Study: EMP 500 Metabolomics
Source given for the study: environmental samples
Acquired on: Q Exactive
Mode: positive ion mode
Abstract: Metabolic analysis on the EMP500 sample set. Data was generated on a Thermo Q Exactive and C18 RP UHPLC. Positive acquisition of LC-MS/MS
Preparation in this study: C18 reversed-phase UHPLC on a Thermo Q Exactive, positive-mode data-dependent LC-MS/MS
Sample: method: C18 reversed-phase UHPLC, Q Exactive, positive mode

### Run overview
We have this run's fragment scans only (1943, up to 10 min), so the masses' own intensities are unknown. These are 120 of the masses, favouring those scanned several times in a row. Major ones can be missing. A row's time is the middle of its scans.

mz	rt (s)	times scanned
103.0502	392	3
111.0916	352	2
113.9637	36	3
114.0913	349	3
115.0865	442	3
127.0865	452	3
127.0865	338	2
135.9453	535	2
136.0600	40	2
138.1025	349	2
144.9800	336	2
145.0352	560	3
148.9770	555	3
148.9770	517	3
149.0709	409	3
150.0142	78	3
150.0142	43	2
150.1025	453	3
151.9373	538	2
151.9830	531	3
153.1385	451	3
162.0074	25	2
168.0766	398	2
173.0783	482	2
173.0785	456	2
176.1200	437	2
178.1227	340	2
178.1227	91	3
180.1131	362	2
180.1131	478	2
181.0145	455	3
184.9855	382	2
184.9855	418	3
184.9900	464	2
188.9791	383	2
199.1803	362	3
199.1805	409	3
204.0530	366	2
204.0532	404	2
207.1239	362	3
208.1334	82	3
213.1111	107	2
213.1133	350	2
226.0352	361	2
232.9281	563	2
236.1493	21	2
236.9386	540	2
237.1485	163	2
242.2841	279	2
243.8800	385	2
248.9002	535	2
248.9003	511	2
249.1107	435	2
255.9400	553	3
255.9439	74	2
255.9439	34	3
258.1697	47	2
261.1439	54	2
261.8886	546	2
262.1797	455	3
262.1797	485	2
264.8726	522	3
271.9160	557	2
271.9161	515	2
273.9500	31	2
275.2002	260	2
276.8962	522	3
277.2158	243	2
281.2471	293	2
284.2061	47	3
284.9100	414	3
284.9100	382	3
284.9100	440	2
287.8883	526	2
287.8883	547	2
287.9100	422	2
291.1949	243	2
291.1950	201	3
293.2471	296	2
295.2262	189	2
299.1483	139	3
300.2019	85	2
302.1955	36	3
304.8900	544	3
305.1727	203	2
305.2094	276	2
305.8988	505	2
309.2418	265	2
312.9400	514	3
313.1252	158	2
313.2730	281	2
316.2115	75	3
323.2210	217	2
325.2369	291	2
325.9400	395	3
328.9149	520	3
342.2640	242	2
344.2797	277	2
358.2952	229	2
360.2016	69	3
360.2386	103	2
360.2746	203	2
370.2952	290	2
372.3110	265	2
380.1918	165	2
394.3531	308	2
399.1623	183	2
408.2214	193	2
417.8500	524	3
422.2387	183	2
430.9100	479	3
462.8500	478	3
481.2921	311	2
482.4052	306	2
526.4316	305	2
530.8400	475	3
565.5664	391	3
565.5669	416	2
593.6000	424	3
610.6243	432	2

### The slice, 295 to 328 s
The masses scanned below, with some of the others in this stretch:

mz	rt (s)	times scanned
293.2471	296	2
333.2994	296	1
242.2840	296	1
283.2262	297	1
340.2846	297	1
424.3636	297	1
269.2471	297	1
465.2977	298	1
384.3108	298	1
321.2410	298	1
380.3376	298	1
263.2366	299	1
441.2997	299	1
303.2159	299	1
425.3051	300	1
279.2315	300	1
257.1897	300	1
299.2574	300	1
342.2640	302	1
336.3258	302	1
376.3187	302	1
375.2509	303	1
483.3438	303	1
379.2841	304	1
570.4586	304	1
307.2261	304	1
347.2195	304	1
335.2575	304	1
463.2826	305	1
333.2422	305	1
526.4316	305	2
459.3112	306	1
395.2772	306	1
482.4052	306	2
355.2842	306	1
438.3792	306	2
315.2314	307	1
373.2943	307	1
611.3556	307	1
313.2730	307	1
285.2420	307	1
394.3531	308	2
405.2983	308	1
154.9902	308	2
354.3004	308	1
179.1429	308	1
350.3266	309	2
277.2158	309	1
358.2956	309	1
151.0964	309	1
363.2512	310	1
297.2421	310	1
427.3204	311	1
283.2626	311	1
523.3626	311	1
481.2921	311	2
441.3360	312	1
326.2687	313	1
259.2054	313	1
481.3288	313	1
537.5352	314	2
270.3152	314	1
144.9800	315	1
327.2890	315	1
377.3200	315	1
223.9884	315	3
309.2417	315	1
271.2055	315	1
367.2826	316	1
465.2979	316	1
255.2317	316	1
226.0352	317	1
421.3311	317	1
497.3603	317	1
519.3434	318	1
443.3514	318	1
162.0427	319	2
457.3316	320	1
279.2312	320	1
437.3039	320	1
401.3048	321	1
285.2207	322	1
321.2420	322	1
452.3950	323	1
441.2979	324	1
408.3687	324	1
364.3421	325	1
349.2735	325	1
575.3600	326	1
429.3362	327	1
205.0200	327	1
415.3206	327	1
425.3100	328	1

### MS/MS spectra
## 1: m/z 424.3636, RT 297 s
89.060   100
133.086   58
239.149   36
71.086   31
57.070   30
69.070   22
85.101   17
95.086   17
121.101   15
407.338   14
Tentatively Laureth-5, CCCCCCCCCCCCOCCOCCOCCOCCOCCO or a related isomer (C22H46O6, [M+NH4]+). Estimated probability 0.66.
Peaks:
  57.070 C4H9+
  69.070 C5H9+
  71.086 C5H11+
  85.101 C6H13+
  95.086 C7H11+
  121.101 C9H13+
  239.149 C10H23O6+
  407.338 C22H47O6+ (loss of NH3)

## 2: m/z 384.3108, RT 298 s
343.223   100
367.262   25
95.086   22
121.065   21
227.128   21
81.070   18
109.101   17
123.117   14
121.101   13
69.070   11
Ion C22H42NO4+, likely [M+NH4]+ of C22H38O4; structure open. This scan alone may not settle the call. Estimated probability 0.70.
Peaks:
  69.070 C5H9+
  81.070 C6H9+
  95.086 C7H11+
  109.101 C8H13+
  121.065 C8H9O+
  121.101 C9H13+
  123.117 C9H15+
  227.128 C12H19O4+

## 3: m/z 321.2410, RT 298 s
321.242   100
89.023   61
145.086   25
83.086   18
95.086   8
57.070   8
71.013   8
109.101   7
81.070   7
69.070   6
Ion formula C20H33O3+; adduct and structure open. This scan alone may not settle the call. Estimated probability 0.92.
Peaks:
  57.070 C4H9+
  69.070 C5H9+
  71.013 C3H3O2+
  81.070 C6H9+
  83.086 C6H11+
  89.023 C3H5O3+
  95.086 C7H11+
  109.101 C8H13+
  145.086 C7H13O3+
  321.242 precursor

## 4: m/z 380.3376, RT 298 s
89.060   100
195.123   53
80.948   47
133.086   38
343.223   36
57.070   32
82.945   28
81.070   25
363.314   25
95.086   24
Tentatively 3,6,9,12-Tetraoxatetracosan-1-ol, CCCCCCCCCCCCOCCOCCOCCOCCO or a related isomer (C20H42O5, [M+NH4]+). Estimated probability 0.52.
Peaks:
  57.070 C4H9+
  81.070 C6H9+
  95.086 C7H11+
  195.123 C8H19O5+

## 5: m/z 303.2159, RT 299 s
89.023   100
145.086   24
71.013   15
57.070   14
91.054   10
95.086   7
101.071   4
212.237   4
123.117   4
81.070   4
Tentatively dibutyl 2-butoxybutanedioate, CCCCOC(=O)CC(OCCCC)C(=O)OCCCC (C16H30O5, [M+H]+). Estimated probability 0.57.
Peaks:
  57.070 C4H9+
  71.013 C3H3O2+
  89.023 C3H5O3+
  91.054 C7H7+
  95.086 C7H11+
  145.086 C7H13O3+
Structure candidates for C16H30O5 [M+H]+, most likely first:
  dibutyl 2-butoxybutanedioate, CCCCOC(=O)CC(OCCCC)C(=O)OCCCC, p=57%
  bis(2-methylpropyl) 2-(2-methylpropoxy)butanedioate, CC(C)COC(=O)CC(OCC(C)C)C(=O)OCC(C)C, p=9%
  none of these, p=34%

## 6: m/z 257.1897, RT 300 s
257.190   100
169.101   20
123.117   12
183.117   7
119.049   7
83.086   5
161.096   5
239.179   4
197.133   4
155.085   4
Ion C18H25O+, likely [M+H]+ of C18H24O; structure open. Estimated probability 0.83.
Peaks:
  83.086 C6H11+
  119.049 C8H7O+
  123.117 C9H15+
  155.085 C12H11+
  161.096 C11H13O+ (loss of C7H12)
  169.101 C13H13+ (loss of C5H12O)
  183.117 C14H15+ (loss of C4H10O)
  197.133 C15H17+ (loss of C3H8O)
  239.179 C18H23+ (loss of H2O)
  257.190 precursor

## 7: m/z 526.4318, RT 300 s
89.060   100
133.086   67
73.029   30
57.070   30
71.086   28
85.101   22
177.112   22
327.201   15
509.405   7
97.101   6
Tentatively CCCCCCCCCCCCCOCCOCCOCCOCCOCCOCCOCCO or a related isomer (C27H56O8, [M+NH4]+). Estimated probability 0.69.
Peaks:
  57.070 C4H9+
  71.086 C5H11+
  73.029 C3H5O2+
  85.101 C6H13+
  97.101 C7H13+
  327.201 C14H31O8+
  509.405 C27H57O8+ (loss of NH3)

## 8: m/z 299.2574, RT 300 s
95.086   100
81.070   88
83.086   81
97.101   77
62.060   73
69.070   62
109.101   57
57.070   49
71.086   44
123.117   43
Ion C18H35O3+, likely [M+H]+ of C18H34O3; structure open. Estimated probability 0.83.
Peaks:
  57.070 C4H9+
  69.070 C5H9+
  71.086 C5H11+
  81.070 C6H9+
  83.086 C6H11+
  95.086 C7H11+
  97.101 C7H13+
  109.101 C8H13+
  123.117 C9H15+

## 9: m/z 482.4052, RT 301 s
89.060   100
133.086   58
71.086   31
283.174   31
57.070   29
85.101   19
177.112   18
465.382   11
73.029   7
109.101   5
Ion C25H56NO7+, likely [M+NH4]+ of C25H52O7; structure open. Estimated probability 0.86.
Peaks:
  57.070 C4H9+
  71.086 C5H11+
  73.029 C3H5O2+
  85.101 C6H13+
  109.101 C8H13+
  283.174 C12H27O7+
Structure candidates for C25H52O7 [M+NH4]+, most likely first:
  CCCCCCCCCCCCCOCCOCCOCCOCCOCCOCCO, p=28%
  CCCCCCCCCCCC(C)OCCOCCOCCOCCOCCOCCO (in silico), p=6%
  none of these, p=66%

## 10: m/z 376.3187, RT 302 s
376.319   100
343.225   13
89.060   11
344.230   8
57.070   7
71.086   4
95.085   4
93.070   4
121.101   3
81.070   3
Ion formula probably C24H42NO2+. This scan alone may not settle the call. Estimated probability 0.79.
Peaks:
  57.070 C4H9+
  71.086 C5H11+
  81.070 C6H9+
  93.070 C7H9+
  95.085 C7H11+
  121.101 C9H13+
  376.319 precursor

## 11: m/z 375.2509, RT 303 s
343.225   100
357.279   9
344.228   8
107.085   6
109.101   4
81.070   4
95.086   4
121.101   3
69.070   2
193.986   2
Ion C21H36NaO4+, likely [M+Na]+ of C21H36O4; structure open. This scan alone may not settle the call. Estimated probability 0.88.
Peaks:
  81.070 C6H9+
  107.085 C8H11+
  109.101 C8H13+
  343.225 C20H32NaO3+ (loss of CH4O)

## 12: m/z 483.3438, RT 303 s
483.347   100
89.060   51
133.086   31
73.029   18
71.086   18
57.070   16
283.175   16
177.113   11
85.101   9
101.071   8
Ion formula probably C29H48NaO4+. This spectrum alone may not be enough to confirm it. Estimated probability 0.59.
Peaks:
  57.070 C4H9+
  71.086 C5H11+
  73.029 C3H5O2+
  85.101 C6H13+
  483.347 precursor

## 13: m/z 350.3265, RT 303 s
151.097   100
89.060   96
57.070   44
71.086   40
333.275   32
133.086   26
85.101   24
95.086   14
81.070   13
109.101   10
Tentatively 2-[2-(2-tridecoxyethoxy)ethoxy]ethanol, CCCCCCCCCCCCCOCCOCCOCCO or a related isomer (C19H40O4, [M+NH4]+). Estimated probability 0.55. Likely class: Organooxygen compounds.
Peaks:
  57.070 C4H9+
  71.086 C5H11+
  81.070 C6H9+
  85.101 C6H13+
  95.086 C7H11+
  109.101 C8H13+
  151.097 C6H15O4+

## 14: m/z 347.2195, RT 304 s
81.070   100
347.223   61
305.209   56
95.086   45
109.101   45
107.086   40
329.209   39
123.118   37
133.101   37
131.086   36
Ion formula probably C21H31O4+. This scan alone may not settle the call. Estimated probability 0.85.
Peaks:
  81.070 C6H9+
  95.086 C7H11+
  107.086 C8H11+
  109.101 C8H13+
  123.118 C9H15+
  131.086 C10H11+
  133.101 C10H13+
  347.223 precursor

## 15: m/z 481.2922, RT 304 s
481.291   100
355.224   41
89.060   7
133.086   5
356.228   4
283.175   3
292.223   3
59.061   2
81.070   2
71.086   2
Ion C28H42NaO5+, likely [M+Na]+ of C28H42O5; structure open. Estimated probability 0.82. Likely class: Prenol lipids.
Peaks:
  71.086 C5H11+
  81.070 C6H9+
  355.224 C21H32NaO3+
  481.291 precursor
Structure candidates for C28H42O5 [M+Na]+, most likely first:
  Chaxine B, CC(C)C(C)C=CC(C)C1CCC2C(=CC(=O)OC3(C)CCC(O)CC3=O)C(=O)CCC21C, p=23%
  none of these, p=77%

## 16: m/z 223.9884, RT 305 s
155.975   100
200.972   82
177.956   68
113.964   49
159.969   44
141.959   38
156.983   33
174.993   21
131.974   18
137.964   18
Likely inorganic or metal-containing ion. Estimated probability 0.80.

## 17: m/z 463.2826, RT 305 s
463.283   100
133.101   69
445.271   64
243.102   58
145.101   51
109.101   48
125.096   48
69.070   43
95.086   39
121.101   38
Ion formula probably C28H40NaO4+. This ion alone may not settle the call. Estimated probability 0.59.
Peaks:
  69.070 C5H9+
  95.086 C7H11+
  109.101 C8H13+
  121.101 C9H13+
  125.096 C8H13O+
  133.101 C10H13+
  145.101 C11H13+
  243.102 C15H15O3+
  445.271 C28H38NaO3+ (loss of H2O)
  463.283 precursor

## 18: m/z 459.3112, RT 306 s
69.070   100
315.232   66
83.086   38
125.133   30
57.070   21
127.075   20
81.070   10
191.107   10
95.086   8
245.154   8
Tentatively Chaxine B, CC(C)C(C)C=CC(C)C1CCC2C(=CC(=O)OC3(C)CCC(O)CC3=O)C(=O)CCC21C or a related isomer (C28H42O5, [M+H]+). Estimated probability 0.52. Likely class: Prenol lipids.
Peaks:
  57.070 C4H9+
  69.070 C5H9+
  81.070 C6H9+
  83.086 C6H11+
  95.086 C7H11+
  125.133 C9H17+
  127.075 C7H11O2+
  191.107 C12H15O2+
  245.154 C16H21O2+
  315.232 C21H31O2+
Structure candidates for C28H42O5 [M+H]+, most likely first:
  Chaxine B, CC(C)C(C)C=CC(C)C1CCC2C(=CC(=O)OC3(C)CCC(O)CC3=O)C(=O)CCC21C, p=38%
  CC(C)C(C)C=CC(C)C1CCC2C(=CC(=O)OC3CCC(C)(O)C(=O)C3)C(=O)CCC21C, p=22%
  none of these, p=40%

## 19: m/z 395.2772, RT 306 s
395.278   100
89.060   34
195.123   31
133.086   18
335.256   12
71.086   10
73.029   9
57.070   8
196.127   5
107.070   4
Formula candidates: C23H39O5+ 0.25. Neutral losses: C2H4O2 to 335.256. Small ions: 133.086 C6H13O3+, 107.070 C4H11O3+, 89.060 C4H9O2+, 73.029 C3H5O2+, 71.086 C5H11+, 57.070 C4H9+. Commonly read as 133.086 (polyethylene glycol unit), 89.060 (polyethylene glycol unit), though other structures fit.

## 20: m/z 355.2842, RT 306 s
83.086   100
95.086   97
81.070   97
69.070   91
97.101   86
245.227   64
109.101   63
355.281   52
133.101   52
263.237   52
Small ions: 133.101 C10H13+, 109.101 C8H13+, 97.101 C7H13+, 95.086 C7H11+, 83.086 C6H11+, 81.070 C6H9+, 69.070 C5H9+.

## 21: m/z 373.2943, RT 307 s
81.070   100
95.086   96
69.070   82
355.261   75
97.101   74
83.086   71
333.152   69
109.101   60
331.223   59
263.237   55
Probably MG 18:1;O, C21H40O5, as [M+H]+. Estimated probability 0.83.
Peaks:
  69.070 C5H9+
  81.070 C6H9+
  83.086 C6H11+
  95.086 C7H11+
  97.101 C7H13+
  109.101 C8H13+
  263.237 C18H31O+

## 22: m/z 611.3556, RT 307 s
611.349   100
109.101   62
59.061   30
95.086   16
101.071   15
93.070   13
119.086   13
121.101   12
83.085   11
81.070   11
Small ions: 121.101 C9H13+, 119.086 C9H11+, 109.101 C8H13+, 101.071 C4H9N2O+, 95.086 C7H11+, 93.070 C7H9+, 83.085 C6H11+, 81.070 C6H9+, 59.061 C2H7N2+.

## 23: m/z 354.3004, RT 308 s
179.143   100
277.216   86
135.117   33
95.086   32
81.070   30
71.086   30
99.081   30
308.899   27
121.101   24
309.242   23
Tentatively the lipid FA 20:3;O methyl ester (C21H36O3, [M+NH4]+). Estimated probability 0.54.
Peaks:
  71.086 C5H11+
  81.070 C6H9+
  95.086 C7H11+
  99.081 C6H11O+
  121.101 C9H13+
  135.117 C10H15+
  179.143 C12H19O+
  277.216 C18H29O2+
  309.242 C19H33O3+ (loss of C2H7N)

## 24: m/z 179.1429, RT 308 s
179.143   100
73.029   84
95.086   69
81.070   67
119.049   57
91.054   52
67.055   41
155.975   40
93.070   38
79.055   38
Ion formula C12H19O+; adduct and structure open. Estimated probability 1.00.
Peaks:
  67.055 C5H7+
  79.055 C6H7+
  81.070 C6H9+ (loss of C6H10O)
  91.054 C7H7+ (loss of C5H12O)
  93.070 C7H9+ (loss of C5H10O)
  95.086 C7H11+ (loss of C5H8O)
  179.143 precursor

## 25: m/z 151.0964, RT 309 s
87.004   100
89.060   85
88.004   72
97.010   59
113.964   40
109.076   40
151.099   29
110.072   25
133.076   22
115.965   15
Small ions: 109.076 C6H9N2+, 89.060 C4H9O2+. Commonly read as 89.060 (polyethylene glycol unit), though other structures fit.

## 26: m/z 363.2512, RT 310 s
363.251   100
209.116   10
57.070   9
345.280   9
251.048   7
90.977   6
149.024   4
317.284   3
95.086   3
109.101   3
Ion formula C22H35O4+; adduct and structure open. This scan alone may not settle the call.

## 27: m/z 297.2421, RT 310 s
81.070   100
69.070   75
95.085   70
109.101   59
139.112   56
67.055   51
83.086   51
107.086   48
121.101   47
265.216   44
Tentatively the lipid FA 17:2;O methyl ester (C18H32O3, [M+H]+). Estimated probability 0.55.
Peaks:
  67.055 C5H7+
  69.070 C5H9+
  81.070 C6H9+
  83.086 C6H11+
  95.085 C7H11+
  107.086 C8H11+
  109.101 C8H13+
  121.101 C9H13+
  139.112 C9H15O+
  265.216 C17H29O2+ (loss of CH4O)

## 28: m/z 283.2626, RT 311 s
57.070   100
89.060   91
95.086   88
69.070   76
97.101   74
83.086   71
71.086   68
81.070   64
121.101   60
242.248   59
Ion C18H35O2+, likely [M+H]+ of C18H34O2; structure open. Estimated probability 0.79.
Peaks:
  57.070 C4H9+
  69.070 C5H9+
  71.086 C5H11+
  81.070 C6H9+
  83.086 C6H11+
  95.086 C7H11+
  97.101 C7H13+
  121.101 C9H13+

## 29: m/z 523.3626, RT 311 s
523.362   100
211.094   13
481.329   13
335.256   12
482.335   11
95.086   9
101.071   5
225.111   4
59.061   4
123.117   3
Ion formula probably C28H52NaO7+. This scan alone may not settle the call. Estimated probability 0.69.
Peaks:
  95.086 C7H11+
  123.117 C9H15+
  211.094 C9H16NaO4+
  225.111 C10H18NaO4+
  335.256 C19H36NaO3+
  523.362 precursor

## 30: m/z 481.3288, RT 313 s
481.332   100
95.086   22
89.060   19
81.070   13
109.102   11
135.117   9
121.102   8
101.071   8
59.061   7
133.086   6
Small ions: 135.117 C10H15+, 133.086 C6H13O3+, 121.102 C9H13+, 109.102 C8H13+, 101.071 C4H9N2O+, 95.086 C7H11+, 89.060 C4H9O2+, 81.070 C6H9+, 59.061 C2H7N2+. Commonly read as 133.086 (polyethylene glycol unit), 89.060 (polyethylene glycol unit), though other structures fit.

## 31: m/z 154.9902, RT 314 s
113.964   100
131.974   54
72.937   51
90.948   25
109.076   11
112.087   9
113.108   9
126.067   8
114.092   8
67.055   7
Likely inorganic or metal-containing ion. Estimated probability 0.80.

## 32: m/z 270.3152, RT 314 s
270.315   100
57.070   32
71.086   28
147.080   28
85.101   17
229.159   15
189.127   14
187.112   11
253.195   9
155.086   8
Ion formula C18H40N+; adduct and structure open. This scan alone may not settle the call.

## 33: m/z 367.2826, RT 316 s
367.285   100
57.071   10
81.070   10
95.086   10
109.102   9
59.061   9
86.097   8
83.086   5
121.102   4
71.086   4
Small ions: 121.102 C9H13+, 109.102 C8H13+, 95.086 C7H11+, 86.097 C5H12N+, 83.086 C6H11+, 81.070 C6H9+, 71.086 C5H11+, 59.061 C2H7N2+, 57.071 C4H9+. Commonly read as 86.097 (leucine or isoleucine immonium), though other structures fit.

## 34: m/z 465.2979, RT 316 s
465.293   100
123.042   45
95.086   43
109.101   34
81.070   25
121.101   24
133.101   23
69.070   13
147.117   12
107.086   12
Ion formula probably C30H41O4+. This scan alone may not settle the call. Estimated probability 0.73.
Peaks:
  69.070 C5H9+
  81.070 C6H9+
  95.086 C7H11+
  107.086 C8H11+
  109.101 C8H13+
  121.101 C9H13+
  133.101 C10H13+
  147.117 C11H15+

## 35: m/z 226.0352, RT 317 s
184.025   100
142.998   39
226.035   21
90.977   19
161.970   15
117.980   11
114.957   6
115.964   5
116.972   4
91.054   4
Likely inorganic or metal-containing ion. This scan alone may not settle the call. Estimated probability 0.78.

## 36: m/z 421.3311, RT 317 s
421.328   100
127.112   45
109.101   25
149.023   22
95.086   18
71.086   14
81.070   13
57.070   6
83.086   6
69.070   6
Small ions: 127.112 C8H15O+, 109.101 C8H13+, 95.086 C7H11+, 83.086 C6H11+, 81.070 C6H9+, 71.086 C5H11+, 69.070 C5H9+, 57.070 C4H9+.

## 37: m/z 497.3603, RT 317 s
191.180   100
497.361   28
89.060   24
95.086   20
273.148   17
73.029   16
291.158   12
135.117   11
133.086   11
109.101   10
Ion formula probably C30H50NaO4+. This ion alone may not settle the call. Estimated probability 0.82.
Peaks:
  73.029 C3H5O2+
  95.086 C7H11+
  109.101 C8H13+
  135.117 C10H15+
  191.180 C14H23+
  273.148 C17H21O3+
  497.361 precursor

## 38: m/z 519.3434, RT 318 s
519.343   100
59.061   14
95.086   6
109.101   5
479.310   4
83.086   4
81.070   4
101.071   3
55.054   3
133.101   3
Formula candidates: C29H47N2O6+ 0.11. Small ions: 133.101 C10H13+, 109.101 C8H13+, 101.071 C4H9N2O+, 95.086 C7H11+, 83.086 C6H11+, 81.070 C6H9+, 59.061 C2H7N2+, 55.054 C4H7+.

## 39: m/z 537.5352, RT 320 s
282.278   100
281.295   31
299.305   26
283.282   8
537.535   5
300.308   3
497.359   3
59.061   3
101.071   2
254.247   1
Tentatively N-[2-(hexadecanoylamino)ethyl]hexadecanamide, CCCCCCCCCCCCCCCC(=O)NCCNC(=O)CCCCCCCCCCCCCCC or a related isomer (C34H68N2O2, [M+H]+). Estimated probability 0.68. Likely class: Fatty Acyls.
Peaks:
  281.295 C18H37N2+
  282.278 C18H36NO+
  299.305 C18H39N2O+
  537.535 precursor

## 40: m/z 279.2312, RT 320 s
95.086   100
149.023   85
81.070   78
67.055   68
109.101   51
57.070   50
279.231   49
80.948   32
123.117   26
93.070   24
Tentatively the lipid FA 18:2;O (C18H32O3, [M+H-H2O]+). Estimated probability 0.53.
Peaks:
  57.070 C4H9+
  67.055 C5H7+
  81.070 C6H9+
  93.070 C7H9+
  95.086 C7H11+
  109.101 C8H13+
  123.117 C9H15+
  279.231 precursor

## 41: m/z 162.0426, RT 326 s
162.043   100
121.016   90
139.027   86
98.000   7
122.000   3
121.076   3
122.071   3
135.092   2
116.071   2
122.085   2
Likely calcium adduct ion: CaC2H10N4O2+. Estimated probability 0.67.

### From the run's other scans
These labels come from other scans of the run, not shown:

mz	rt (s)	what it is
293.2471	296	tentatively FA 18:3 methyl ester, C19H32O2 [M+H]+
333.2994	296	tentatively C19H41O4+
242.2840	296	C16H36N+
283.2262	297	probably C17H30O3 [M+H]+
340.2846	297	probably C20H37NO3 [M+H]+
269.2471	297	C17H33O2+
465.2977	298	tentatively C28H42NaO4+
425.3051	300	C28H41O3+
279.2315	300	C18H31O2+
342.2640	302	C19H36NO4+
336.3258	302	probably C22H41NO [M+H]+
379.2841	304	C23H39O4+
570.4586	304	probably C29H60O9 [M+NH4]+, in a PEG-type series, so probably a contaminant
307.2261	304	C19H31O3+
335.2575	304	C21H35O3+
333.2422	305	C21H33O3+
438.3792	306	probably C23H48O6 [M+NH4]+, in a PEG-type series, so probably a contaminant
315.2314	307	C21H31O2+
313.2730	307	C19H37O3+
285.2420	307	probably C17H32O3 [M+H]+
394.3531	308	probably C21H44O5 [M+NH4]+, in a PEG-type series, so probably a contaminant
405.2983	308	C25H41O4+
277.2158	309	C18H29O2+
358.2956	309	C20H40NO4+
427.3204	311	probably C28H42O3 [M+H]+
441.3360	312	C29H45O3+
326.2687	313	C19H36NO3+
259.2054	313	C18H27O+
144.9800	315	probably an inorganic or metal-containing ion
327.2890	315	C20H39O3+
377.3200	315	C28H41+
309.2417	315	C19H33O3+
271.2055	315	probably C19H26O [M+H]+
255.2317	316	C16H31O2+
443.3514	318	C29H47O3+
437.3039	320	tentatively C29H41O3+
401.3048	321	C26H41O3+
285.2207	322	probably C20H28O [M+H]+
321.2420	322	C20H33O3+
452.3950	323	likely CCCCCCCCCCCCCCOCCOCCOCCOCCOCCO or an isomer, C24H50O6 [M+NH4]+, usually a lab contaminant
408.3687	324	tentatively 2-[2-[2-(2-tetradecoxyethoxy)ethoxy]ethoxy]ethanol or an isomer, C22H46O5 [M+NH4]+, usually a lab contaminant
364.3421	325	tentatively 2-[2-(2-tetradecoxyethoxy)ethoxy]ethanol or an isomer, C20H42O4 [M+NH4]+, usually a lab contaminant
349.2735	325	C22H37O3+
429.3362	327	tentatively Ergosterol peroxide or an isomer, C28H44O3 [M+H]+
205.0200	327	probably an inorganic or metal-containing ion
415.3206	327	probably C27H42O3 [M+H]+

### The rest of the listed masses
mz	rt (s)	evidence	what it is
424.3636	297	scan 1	tentatively Laureth-5 or an isomer, C22H46O6 [M+NH4]+, usually a lab contaminant
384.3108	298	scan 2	probably C22H38O4 [M+NH4]+
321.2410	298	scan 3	probably C20H33O3+
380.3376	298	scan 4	tentatively 3,6,9,12-Tetraoxatetracosan-1-ol or an isomer, C20H42O5 [M+NH4]+, usually a lab contaminant
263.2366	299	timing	probably [M+H-2H2O]+ of the molecule that gives 299.2574 (C18H34O3)
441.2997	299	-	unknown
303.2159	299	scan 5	tentatively dibutyl 2-butoxybutanedioate, C16H30O5 [M+H]+, usually a lab contaminant
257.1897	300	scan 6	probably C18H24O [M+H]+
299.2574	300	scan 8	probably C18H34O3 [M+H]+
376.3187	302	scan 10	tentatively C24H42NO2+
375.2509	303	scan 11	probably C21H36O4 [M+Na]+
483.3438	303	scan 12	tentatively C29H48NaO4+
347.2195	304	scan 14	tentatively C21H31O4+
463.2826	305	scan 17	tentatively C28H40NaO4+
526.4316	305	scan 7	tentatively CCCCCCCCCCCCCOCCOCCOCCOCCOCCOCCOCCO or an isomer, C27H56O8 [M+NH4]+, usually a lab contaminant
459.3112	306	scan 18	tentatively Chaxine B or an isomer, C28H42O5 [M+H]+
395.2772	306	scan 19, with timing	probably [M+Na]+ of the molecule that gives 373.2943 (likely MG 18:1;O)
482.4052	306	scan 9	probably C25H52O7 [M+NH4]+, in a PEG-type series, so probably a contaminant
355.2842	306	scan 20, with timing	probably [M+H-H2O]+ of the molecule that gives 373.2943 (likely MG 18:1;O)
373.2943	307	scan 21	likely MG 18:1;O, C21H40O5 [M+H]+
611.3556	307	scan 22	unknown
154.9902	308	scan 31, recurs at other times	probably an inorganic or metal-containing ion (perhaps background, or a peak's tail)
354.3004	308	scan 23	tentatively FA 20:3;O methyl ester, C21H36O3 [M+NH4]+
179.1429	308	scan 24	C12H19O+
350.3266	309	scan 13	tentatively 2-[2-(2-tridecoxyethoxy)ethoxy]ethanol or an isomer, C19H40O4 [M+NH4]+, usually a lab contaminant
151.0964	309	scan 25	unknown
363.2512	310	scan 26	probably C22H35O4+
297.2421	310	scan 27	tentatively FA 17:2;O methyl ester, C18H32O3 [M+H]+
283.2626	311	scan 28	probably C18H34O2 [M+H]+
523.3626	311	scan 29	tentatively C28H52NaO7+
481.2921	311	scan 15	probably C28H42O5 [M+Na]+
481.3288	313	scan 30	unknown
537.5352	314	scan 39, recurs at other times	tentatively N-[2-(hexadecanoylamino)ethyl]hexadecanamide or an isomer, C34H68N2O2 [M+H]+, usually a lab contaminant (perhaps background, or a peak's tail)
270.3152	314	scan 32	probably C18H40N+
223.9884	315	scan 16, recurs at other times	probably an inorganic or metal-containing ion (perhaps background, or a peak's tail)
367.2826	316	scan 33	unknown
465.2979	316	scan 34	tentatively C30H41O4+
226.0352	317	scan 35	probably an inorganic or metal-containing ion
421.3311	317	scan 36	unknown
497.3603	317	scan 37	tentatively C30H50NaO4+
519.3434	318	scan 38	unknown
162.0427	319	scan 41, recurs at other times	probably a calcium adduct ion (perhaps background, or a peak's tail)
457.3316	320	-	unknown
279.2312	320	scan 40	tentatively FA 18:2;O, C18H32O3 [M+H-H2O]+
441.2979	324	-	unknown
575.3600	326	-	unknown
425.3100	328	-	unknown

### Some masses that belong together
- At 300 s, 2 masses probably come from one molecule, C18H34O3: 299.2574 [M+H]+ and 263.2366 [M+H-2H2O]+.
- At 307 s, 3 masses probably come from one molecule, likely MG 18:1;O (C21H40O5): 373.2943 [M+H]+, 395.2772 [M+Na]+ and 355.2842 [M+H-H2O]+.